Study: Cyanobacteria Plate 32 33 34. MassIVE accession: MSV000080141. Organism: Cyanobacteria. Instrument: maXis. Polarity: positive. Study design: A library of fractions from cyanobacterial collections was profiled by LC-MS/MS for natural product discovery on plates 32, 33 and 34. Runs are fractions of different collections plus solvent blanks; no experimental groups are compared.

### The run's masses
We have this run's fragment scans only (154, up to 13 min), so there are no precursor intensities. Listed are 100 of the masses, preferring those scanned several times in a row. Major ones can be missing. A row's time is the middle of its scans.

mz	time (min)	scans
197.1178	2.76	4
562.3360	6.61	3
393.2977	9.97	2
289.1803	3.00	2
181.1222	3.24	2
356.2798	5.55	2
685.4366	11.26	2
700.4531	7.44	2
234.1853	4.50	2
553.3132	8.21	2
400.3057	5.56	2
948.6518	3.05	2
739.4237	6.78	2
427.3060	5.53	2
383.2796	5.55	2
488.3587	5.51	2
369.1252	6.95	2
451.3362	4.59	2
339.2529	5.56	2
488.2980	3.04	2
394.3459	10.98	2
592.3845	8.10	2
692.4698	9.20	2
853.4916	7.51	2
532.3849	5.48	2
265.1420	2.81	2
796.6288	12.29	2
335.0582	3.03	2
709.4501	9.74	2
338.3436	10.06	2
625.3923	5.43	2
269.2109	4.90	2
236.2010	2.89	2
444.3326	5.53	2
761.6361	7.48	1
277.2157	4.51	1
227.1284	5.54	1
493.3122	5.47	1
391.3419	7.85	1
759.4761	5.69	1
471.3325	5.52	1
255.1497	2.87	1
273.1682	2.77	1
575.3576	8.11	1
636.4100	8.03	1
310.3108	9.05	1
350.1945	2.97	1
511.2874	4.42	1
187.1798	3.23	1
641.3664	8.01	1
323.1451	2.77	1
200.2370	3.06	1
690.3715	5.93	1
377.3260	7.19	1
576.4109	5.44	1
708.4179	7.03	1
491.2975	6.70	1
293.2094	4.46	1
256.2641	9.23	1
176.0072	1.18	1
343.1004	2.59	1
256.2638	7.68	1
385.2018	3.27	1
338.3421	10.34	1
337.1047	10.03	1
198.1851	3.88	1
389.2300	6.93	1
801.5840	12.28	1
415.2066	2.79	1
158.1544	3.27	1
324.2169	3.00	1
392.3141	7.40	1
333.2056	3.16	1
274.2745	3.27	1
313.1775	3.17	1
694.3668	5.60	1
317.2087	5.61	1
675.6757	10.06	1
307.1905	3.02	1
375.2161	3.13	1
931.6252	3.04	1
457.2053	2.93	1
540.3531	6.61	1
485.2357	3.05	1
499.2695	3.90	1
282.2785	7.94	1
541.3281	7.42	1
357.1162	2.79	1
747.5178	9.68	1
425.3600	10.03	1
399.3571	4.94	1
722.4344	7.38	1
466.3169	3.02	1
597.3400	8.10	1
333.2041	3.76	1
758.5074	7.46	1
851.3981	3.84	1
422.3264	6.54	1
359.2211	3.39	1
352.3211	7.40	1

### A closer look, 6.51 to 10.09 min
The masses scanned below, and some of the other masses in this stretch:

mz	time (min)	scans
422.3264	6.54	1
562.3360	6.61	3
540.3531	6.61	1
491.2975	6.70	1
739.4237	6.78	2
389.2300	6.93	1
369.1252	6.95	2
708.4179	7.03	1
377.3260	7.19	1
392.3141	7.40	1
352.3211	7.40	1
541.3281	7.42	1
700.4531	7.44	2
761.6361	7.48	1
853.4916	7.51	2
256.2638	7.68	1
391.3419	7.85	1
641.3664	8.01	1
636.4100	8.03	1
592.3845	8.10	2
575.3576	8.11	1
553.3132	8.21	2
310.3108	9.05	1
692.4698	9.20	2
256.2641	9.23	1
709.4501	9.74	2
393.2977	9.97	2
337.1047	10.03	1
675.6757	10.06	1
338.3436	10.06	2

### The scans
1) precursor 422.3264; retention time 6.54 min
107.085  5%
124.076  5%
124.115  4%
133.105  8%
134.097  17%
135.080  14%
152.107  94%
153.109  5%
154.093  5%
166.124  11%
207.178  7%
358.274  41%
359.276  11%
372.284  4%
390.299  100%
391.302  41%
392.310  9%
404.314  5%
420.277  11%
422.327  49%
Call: Composition C25H44NO4+; not identified further.
Annotated peaks: 107.085 C8H11+ | 124.076 C7H10NO+ | 134.097 C9H12N+ | 135.080 C9H11O+ | 152.107 C9H14NO+ | 358.274 C23H36NO2+ | 390.299 C24H40NO3+ | 404.314 C25H42NO3+ | 422.327 C25H44NO4+ (precursor)

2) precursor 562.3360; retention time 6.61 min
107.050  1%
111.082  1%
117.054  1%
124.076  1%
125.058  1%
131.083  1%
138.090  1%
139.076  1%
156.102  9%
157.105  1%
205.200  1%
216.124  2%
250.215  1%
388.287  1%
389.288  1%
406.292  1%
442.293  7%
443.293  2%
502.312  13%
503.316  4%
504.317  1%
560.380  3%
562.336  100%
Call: Ion C29H49NNaO8+, likely [M+Na]+ of C29H49NO8; structure open.
Annotated peaks: 117.054 C5H9O3+ | 124.076 C7H10NO+ | 138.090 C8H12NO+ | 139.076 C8H11O2+ | 156.102 C8H14NO2+ | 216.124 C10H18NO4+ | 388.287 C24H38NO3+ | 389.288 C21H41O6+ | 406.292 C22H41NNaO4+ | 502.312 C27H45NNaO6+ | 562.336 C29H49NNaO8+ (precursor)

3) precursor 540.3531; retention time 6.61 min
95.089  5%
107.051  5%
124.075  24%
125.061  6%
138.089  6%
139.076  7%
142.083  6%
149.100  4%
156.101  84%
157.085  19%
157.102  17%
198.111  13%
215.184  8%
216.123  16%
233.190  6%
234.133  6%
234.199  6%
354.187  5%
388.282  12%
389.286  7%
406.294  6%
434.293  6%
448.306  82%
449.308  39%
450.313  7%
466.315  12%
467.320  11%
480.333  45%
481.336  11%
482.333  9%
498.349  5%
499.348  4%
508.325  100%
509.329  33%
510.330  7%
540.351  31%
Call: Comes out with scan 2, and the two masses fit one molecule, C29H49NO8, as [M+Na]+ there and [M+H]+ here. So this ion is probably C29H50NO8+.
Annotated peaks: 124.075 C7H10NO+ | 139.076 C8H11O2+ | 156.101 C8H14NO2+ | 157.085 C8H13O3+ | 216.123 C10H18NO4+ | 233.190 C16H25O+ | 234.133 C10H20NO5+ | 389.286 C28H37O+ | 406.294 C24H40NO4+ | 434.293 C25H40NO5+ | 448.306 C26H42NO5+ | 466.315 C26H44NO6+ | 480.333 C27H46NO6+ | 508.325 C28H46NO7+ | 540.351 C29H50NO8+ (precursor)

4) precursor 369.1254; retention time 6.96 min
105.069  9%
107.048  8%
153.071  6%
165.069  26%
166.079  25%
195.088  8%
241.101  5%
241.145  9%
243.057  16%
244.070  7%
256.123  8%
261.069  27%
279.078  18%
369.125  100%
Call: Composition C21H22O4P+; not identified further.
Annotated peaks: 107.048 C7H7O+ | 153.071 C12H9+ | 165.069 C6H14O3P+ | 166.079 C13H10+• | 241.101 C19H13+ | 256.123 C20H16+• | 279.078 C14H16O4P+ | 369.125 C21H22O4P+ (precursor)

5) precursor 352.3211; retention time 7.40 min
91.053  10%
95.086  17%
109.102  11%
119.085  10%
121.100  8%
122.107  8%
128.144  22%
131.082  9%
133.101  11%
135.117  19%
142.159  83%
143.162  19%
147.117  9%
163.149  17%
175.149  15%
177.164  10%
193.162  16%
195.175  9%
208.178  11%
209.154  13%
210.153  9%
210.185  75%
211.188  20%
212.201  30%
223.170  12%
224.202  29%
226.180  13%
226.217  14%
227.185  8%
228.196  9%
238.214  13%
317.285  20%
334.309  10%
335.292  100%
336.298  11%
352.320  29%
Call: Ion C22H42NO2+, likely [M+H]+ of C22H41NO2; structure open.
Annotated peaks: 91.053 C7H7+ | 95.086 C7H11+ | 109.102 C8H13+ | 119.085 C9H11+ | 121.100 C9H13+ | 128.144 C8H18N+ | 133.101 C10H13+ | 135.117 C10H15+ | 142.159 C9H20N+ | 147.117 C11H15+ | 163.149 C12H19+ | 177.164 C13H21+ | 195.175 C13H23O+ | 209.154 C13H21O2+ | 210.185 C13H24NO+ | 212.201 C13H26NO+ | 223.170 C14H23O2+ | 224.202 C14H26NO+ | 226.180 C13H24NO2+ | 226.217 C14H28NO+ | 228.196 C13H26NO2+ | 317.285 C22H37O+ | 334.309 C22H40NO+ | 335.292 C22H39O2+ | 352.320 C22H42NO2+ (precursor)

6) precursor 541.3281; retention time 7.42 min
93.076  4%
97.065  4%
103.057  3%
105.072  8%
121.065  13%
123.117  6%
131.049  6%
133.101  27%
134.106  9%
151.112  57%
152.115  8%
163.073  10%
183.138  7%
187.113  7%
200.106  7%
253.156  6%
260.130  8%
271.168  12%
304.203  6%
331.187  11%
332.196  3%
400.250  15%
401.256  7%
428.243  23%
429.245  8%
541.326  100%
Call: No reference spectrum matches. No formula scored well. Small ions: 151.112 C10H15O+, 133.101 C10H13+, 123.117 C9H15+, 121.065 C8H9O+.

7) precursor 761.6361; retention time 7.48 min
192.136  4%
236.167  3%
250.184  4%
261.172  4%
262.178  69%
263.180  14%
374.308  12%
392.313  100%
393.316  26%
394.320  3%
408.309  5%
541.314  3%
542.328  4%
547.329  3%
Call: Best ion formula, uncertain: C44H86N2NaO6+. A better scan would help confirm this.
Annotated peaks: 262.178 C14H25NNaO2+

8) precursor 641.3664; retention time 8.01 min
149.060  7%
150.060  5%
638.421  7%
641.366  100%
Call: Best ion formula, uncertain: C35H54NaO9+. This ion alone may not settle the call.

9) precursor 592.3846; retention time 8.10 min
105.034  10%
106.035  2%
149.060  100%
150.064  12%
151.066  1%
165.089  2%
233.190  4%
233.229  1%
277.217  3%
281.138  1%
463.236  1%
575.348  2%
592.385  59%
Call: Ion C33H54NO8+, likely [M+NH4]+ of C33H50O8; structure open.
Chance of each structure for C33H50O8 [M+NH4]+: CCCCCCCCc1ccc(OCCOCCOCCOCCOCCOCCOC(=O)c2ccccc2)cc1 0.16 | CC(C)(C)CC(C)(C)c1ccc(OCCOCCOCCOCCOCCOCCOC(=O)c2ccccc2)cc1 (in silico) 0.15 | not listed 0.69
Annotated peaks: 105.034 C7H5O+ | 149.060 C9H9O2+ | 233.190 C16H25O+ | 592.385 C33H54NO8+ (precursor)

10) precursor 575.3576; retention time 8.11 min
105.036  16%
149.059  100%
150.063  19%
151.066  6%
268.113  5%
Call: Elutes with scan 9, and the two masses fit one molecule, C33H50O8, as [M+NH4]+ there and [M+H]+ here. So this ion is probably C33H51O8+.
Annotated peaks: 149.059 C9H9O2+

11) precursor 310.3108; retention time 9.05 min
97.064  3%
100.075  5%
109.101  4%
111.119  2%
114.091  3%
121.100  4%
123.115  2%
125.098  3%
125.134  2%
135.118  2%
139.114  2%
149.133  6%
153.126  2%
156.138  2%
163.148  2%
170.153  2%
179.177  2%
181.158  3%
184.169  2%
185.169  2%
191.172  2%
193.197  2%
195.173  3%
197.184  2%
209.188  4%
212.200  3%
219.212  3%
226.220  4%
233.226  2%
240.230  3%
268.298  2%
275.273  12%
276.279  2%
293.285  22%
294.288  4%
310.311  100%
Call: Best ion formula, uncertain: C20H40NO+.
Annotated peaks: 97.064 C6H9O+ | 100.075 C5H10NO+ | 109.101 C8H13+ | 114.091 C6H12NO+ | 121.100 C9H13+ | 135.118 C10H15+ | 149.133 C11H17+ | 153.126 C10H17O+ | 156.138 C9H18NO+ | 163.148 C12H19+ | 170.153 C10H20NO+ | 181.158 C12H21O+ | 184.169 C11H22NO+ | 209.188 C14H25O+ | 212.200 C13H26NO+ | 233.226 C17H29+ | 275.273 C20H35+ | 293.285 C20H37O+ | 310.311 C20H40NO+ (precursor)

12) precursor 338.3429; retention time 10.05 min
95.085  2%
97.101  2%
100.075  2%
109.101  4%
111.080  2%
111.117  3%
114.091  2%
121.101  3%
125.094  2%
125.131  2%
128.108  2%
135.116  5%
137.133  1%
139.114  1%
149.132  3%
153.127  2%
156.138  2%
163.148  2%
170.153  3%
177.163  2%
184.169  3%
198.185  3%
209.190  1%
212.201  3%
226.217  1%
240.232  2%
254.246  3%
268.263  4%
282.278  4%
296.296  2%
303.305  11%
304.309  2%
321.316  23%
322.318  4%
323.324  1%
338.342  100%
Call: Composition C22H44NO+; not identified further.
Annotated peaks: 95.085 C7H11+ | 97.101 C7H13+ | 100.075 C5H10NO+ | 109.101 C8H13+ | 111.080 C7H11O+ | 111.117 C8H15+ | 114.091 C6H12NO+ | 121.101 C9H13+ | 128.108 C7H14NO+ | 135.116 C10H15+ | 137.133 C10H17+ | 149.132 C11H17+ | 153.127 C10H17O+ | 156.138 C9H18NO+ | 163.148 C12H19+ | 170.153 C10H20NO+ | 177.163 C13H21+ | 184.169 C11H22NO+ | 198.185 C12H24NO+ | 209.190 C14H25O+ | 212.201 C13H26NO+ | 226.217 C14H28NO+ | 240.232 C15H30NO+ | 268.263 C17H34NO+ | 282.278 C18H36NO+ | 296.296 C19H38NO+ | 303.305 C22H39+ | 321.316 C22H41O+ | 338.342 C22H44NO+ (precursor)

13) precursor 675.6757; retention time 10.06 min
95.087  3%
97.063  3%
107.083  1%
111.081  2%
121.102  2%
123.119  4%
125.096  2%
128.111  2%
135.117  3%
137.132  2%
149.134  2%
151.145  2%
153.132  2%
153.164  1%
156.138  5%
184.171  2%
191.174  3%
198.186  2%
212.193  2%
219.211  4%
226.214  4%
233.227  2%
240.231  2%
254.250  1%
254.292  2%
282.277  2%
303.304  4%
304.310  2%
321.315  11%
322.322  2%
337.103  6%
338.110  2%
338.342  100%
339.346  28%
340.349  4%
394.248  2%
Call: Composition C44H87N2O2+; not identified further. Likely class: Fatty Acyls.
Annotated peaks: 156.138 C9H18NO+ | 321.315 C22H41O+ | 338.342 C22H44NO+

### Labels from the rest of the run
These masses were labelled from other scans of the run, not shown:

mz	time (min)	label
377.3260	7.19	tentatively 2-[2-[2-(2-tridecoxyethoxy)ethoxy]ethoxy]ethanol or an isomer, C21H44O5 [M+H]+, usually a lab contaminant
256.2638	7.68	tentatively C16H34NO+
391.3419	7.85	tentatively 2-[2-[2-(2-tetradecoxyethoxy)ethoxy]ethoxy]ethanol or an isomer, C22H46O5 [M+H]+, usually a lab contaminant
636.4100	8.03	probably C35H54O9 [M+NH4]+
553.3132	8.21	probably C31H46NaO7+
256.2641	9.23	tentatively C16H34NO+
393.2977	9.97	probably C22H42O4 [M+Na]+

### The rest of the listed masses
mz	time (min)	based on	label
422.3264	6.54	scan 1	C25H44NO4+
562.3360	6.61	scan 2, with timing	probably [M+Na]+ of the molecule that gives 540.3531 (C29H49NO8)
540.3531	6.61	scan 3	probably C29H49NO8 [M+H]+
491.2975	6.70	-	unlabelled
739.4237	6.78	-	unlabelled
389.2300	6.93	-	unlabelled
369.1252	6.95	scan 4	C21H22O4P+
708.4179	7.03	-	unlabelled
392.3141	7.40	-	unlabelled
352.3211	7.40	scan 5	probably C22H41NO2 [M+H]+
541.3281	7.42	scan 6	unlabelled
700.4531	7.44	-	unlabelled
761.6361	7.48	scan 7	tentatively C44H86N2NaO6+
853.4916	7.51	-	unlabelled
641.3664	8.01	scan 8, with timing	probably [M+Na]+ of the molecule that gives 636.4100 (C35H54O9)
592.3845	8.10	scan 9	probably C33H50O8 [M+NH4]+
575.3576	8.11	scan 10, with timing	probably [M+H]+ of the molecule that gives 592.3845 (C33H50O8)
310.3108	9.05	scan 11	tentatively C20H40NO+
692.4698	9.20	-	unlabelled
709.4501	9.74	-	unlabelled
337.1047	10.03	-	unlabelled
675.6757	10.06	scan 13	C44H87N2O2+
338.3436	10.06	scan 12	C22H44NO+

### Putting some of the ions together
- At 6.61 min, 2 masses probably come from one molecule, C29H49NO8: 540.3531 [M+H]+ and 562.3360 [M+Na]+.
- At 8.03 min, 2 masses probably come from one molecule, C35H54O9: 636.4100 [M+NH4]+ and 641.3664 [M+Na]+.
- At 8.10 min, 2 masses probably come from one molecule, C33H50O8: 592.3845 [M+NH4]+ and 575.3576 [M+H]+.